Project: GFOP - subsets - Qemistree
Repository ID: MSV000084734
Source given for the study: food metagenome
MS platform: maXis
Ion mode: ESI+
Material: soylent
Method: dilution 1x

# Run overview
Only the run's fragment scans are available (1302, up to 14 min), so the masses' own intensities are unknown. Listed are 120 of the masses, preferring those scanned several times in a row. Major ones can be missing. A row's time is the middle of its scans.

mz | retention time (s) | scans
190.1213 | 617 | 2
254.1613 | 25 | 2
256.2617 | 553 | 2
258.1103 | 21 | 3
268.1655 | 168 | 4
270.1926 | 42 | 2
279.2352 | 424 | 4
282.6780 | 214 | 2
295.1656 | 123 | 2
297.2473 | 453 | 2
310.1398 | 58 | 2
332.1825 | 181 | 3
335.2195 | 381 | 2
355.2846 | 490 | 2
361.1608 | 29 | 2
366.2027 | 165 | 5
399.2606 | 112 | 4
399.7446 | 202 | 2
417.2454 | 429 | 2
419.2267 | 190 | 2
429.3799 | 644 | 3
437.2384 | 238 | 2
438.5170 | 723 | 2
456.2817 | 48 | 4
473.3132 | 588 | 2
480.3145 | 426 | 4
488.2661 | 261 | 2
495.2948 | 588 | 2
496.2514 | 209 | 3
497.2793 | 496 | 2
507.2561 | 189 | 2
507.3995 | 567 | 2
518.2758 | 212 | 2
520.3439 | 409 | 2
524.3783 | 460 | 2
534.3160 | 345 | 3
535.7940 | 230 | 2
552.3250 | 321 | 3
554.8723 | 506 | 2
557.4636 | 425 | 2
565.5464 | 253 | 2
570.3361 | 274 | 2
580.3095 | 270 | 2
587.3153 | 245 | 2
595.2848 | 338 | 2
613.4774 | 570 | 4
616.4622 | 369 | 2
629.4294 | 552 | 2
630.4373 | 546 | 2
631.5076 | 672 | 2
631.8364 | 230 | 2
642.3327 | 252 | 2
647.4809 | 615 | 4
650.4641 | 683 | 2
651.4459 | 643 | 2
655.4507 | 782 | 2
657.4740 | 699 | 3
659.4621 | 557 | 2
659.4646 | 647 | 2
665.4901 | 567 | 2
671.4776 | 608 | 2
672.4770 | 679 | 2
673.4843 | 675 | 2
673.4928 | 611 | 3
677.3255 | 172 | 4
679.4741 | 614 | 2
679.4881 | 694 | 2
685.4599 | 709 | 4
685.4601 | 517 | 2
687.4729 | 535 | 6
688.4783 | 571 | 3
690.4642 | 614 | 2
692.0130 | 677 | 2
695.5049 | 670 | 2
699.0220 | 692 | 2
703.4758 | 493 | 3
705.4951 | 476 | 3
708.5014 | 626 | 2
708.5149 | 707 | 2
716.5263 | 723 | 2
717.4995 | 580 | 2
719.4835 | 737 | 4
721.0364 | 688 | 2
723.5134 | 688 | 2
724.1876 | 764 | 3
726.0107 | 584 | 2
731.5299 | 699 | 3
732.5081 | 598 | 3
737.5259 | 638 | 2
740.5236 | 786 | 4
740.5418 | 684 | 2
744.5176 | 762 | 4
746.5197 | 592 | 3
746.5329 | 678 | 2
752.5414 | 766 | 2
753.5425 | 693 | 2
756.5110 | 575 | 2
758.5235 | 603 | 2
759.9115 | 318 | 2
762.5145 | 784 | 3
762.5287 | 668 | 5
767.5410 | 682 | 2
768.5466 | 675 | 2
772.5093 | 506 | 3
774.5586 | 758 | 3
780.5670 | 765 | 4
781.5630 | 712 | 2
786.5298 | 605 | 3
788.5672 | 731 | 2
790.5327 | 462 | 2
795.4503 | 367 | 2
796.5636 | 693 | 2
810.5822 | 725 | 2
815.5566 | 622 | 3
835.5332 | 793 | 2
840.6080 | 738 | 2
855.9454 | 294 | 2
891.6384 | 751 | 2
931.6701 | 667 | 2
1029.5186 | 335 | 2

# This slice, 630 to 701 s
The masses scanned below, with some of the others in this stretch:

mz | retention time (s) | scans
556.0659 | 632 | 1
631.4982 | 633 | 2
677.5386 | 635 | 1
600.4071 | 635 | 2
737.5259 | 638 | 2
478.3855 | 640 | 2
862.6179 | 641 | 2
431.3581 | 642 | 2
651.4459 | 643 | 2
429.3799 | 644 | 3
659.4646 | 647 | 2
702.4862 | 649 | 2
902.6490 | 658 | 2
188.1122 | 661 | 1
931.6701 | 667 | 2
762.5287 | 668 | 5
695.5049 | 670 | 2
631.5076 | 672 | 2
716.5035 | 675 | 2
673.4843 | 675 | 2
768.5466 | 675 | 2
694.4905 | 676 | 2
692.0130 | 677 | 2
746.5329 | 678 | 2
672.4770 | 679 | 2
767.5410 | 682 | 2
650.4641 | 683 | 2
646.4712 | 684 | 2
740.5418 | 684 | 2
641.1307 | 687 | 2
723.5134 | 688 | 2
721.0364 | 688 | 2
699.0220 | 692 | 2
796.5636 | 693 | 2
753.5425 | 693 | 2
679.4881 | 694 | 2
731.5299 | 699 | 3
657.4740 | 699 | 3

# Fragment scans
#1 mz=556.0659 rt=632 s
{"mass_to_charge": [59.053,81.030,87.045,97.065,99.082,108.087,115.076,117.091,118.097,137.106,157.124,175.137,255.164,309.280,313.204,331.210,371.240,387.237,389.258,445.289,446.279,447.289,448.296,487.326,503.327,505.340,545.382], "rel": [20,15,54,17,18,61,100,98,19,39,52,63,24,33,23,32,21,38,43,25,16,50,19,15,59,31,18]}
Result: Small ions: 157.124 C9H17O2+, 87.045 C4H7O2+. No formula scored well. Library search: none.

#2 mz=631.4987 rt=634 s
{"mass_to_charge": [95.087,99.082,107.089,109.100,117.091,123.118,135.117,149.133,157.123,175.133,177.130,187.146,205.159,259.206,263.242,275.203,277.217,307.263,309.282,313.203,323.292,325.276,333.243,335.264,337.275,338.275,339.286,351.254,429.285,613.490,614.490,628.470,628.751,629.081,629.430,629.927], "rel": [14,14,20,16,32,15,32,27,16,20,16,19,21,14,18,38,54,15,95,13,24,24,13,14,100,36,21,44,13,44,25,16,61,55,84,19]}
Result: Losses from the precursor: H2O to 613.490. Ion formula probably C39H67O6+.

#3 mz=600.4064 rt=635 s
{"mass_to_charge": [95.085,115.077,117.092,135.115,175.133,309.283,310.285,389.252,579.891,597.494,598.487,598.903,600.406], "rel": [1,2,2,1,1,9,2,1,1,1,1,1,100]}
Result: Small ions: 115.077 C6H11O2+. Ranked ion formulas (unconfirmed): C39H54NO4+, score 0.13. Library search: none.

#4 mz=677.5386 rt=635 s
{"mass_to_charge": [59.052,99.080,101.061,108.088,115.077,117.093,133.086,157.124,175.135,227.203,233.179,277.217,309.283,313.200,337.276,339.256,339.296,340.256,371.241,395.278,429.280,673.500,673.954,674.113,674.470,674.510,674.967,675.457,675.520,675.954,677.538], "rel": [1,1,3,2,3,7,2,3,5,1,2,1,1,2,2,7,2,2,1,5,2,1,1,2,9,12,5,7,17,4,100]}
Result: Small ions: 117.093 C6H13O2+, 115.077 C6H11O2+. No formula scored well. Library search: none.

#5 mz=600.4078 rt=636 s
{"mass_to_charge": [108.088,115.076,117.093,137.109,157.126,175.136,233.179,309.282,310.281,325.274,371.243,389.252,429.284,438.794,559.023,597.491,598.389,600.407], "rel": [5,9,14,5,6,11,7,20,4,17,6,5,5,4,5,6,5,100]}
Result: Small ions: 137.109 C8H13N2+, 117.093 C6H13O2+. No formula scored well. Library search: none.

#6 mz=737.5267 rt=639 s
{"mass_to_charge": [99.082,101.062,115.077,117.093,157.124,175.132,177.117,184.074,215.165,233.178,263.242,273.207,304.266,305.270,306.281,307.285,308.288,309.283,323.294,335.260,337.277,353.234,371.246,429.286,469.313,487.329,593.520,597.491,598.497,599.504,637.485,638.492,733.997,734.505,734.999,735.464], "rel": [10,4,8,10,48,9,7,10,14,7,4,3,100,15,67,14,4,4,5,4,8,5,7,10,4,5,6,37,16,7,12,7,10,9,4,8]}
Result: Small ions: 117.093 C6H13O2+, 115.077 C6H11O2+. No formula scored well. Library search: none.

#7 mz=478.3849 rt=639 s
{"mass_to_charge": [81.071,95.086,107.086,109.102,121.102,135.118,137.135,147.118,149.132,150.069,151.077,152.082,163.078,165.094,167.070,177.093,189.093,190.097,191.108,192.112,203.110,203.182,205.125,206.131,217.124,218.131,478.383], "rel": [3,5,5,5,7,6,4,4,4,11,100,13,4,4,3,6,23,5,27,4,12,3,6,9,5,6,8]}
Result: Small ions: 135.118 C10H15+, 121.102 C9H13+, 109.102 C8H13+. No formula scored well. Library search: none.

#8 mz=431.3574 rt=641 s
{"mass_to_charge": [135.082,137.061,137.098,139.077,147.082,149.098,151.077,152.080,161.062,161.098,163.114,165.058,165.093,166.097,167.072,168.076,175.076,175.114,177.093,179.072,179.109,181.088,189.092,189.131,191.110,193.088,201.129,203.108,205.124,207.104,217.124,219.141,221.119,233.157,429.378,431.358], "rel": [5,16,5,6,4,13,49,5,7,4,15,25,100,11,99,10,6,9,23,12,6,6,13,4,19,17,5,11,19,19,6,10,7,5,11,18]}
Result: Ion formula probably C28H47O3+. This scan alone may not settle the call. Estimated probability 0.59.
Candidates for C28H46O3 [M+H]+, with the chance of each: CC1=C(C)C2=C(CCC(C)(CCCC(C)CCCC(C)CCCC(C)C)O2)C(=O)C1=O (0.06); CC(=CCC1=C(O)C(C)=C(C)C(=O)C1=O)CCCC(C)CCCC(C)CCCC(C)C (0.03); Cc1c(O)cc2c(c1C)OC(C)(CCCC(C)CCCC(C)CCCC(C)C)CC2=O (0.03); other (0.88)

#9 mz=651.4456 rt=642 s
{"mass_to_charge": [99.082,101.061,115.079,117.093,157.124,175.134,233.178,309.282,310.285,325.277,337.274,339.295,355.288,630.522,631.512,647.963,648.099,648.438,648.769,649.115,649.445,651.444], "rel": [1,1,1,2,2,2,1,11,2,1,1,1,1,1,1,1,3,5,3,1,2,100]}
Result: Small ions: 117.093 C6H13O2+, 101.061 C5H9O2+, 99.082 C6H11O+. No formula scored well. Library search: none.

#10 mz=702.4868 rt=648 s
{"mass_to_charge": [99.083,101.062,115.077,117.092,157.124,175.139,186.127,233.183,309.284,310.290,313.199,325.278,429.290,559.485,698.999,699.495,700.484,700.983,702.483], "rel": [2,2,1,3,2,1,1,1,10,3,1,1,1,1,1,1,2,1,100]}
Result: Small ions: 157.124 C9H17O2+, 115.077 C6H11O2+. No formula scored well. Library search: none.

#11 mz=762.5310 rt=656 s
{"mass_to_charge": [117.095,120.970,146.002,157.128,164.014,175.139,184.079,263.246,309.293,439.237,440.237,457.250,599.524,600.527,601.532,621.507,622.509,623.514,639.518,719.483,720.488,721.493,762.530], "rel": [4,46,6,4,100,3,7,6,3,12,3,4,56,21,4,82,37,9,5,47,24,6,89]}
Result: Losses from the precursor: C3H6 to 720.488, C2H8NO4P to 621.507. No formula scored well. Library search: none.

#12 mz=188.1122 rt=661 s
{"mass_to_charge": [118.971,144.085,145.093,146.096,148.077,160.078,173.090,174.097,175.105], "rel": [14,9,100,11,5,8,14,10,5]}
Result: Ranked ion formulas (unconfirmed): C9H18NOS+, score 0.23. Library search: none.

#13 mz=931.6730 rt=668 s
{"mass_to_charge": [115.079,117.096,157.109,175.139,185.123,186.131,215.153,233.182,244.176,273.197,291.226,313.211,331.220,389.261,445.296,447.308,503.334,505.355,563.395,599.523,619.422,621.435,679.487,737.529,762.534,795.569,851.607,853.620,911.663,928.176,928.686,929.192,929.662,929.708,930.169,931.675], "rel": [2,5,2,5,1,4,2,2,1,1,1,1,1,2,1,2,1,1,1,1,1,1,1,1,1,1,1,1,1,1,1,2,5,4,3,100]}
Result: Losses from the precursor: HF to 911.663, C6H6 to 853.620. No formula scored well. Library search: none.

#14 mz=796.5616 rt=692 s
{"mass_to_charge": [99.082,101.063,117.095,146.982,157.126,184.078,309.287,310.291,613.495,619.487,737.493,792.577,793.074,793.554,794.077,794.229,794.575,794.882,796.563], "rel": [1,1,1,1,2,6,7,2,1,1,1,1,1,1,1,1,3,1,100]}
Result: Losses from the precursor: C3H9N to 737.493. Small ions: 99.082 C6H11O+. No formula scored well. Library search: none.

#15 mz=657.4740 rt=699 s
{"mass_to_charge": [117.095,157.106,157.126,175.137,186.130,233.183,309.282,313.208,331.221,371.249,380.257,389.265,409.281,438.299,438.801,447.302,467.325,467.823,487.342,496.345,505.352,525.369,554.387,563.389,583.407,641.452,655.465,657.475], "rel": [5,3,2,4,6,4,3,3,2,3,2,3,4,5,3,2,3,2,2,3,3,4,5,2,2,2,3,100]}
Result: Ion formula probably C33H69O12+. The call may need more than this one scan.

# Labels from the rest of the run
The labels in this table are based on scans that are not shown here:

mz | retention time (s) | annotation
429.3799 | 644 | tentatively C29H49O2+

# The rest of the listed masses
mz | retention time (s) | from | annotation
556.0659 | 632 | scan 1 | no label
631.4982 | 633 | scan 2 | tentatively C39H67O6+
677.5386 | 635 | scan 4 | no label
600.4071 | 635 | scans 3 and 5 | no label
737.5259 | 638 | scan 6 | no label
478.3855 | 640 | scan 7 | no label
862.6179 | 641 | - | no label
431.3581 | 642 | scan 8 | tentatively C28H47O3+
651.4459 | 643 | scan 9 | no label
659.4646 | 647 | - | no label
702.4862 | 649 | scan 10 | no label
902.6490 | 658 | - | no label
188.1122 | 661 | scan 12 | no label
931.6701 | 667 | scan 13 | no label
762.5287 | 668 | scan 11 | no label
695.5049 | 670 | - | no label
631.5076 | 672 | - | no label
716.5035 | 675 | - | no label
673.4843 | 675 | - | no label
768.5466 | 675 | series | likely an ethoxylated polymer, in a series with steps of C2H4O
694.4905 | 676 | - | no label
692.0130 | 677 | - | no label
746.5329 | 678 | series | likely an ethoxylated polymer, in a series with steps of C2H4O
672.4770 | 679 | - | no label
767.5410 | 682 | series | likely an ethoxylated polymer, in a series with steps of C2H4O
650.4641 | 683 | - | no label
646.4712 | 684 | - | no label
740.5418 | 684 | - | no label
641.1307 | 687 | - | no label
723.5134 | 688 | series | likely an ethoxylated polymer, in a series with steps of C2H4O
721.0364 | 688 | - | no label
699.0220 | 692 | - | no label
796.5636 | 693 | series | likely an ethoxylated polymer, in a series with steps of C2H4O
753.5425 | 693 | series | likely an ethoxylated polymer, in a series with steps of C2H4O
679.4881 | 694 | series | likely an ethoxylated polymer, in a series with steps of C2H4O
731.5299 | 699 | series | likely an ethoxylated polymer, in a series with steps of C2H4O
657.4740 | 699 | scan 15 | tentatively C33H69O12+, in a PEG-type series, so probably a contaminant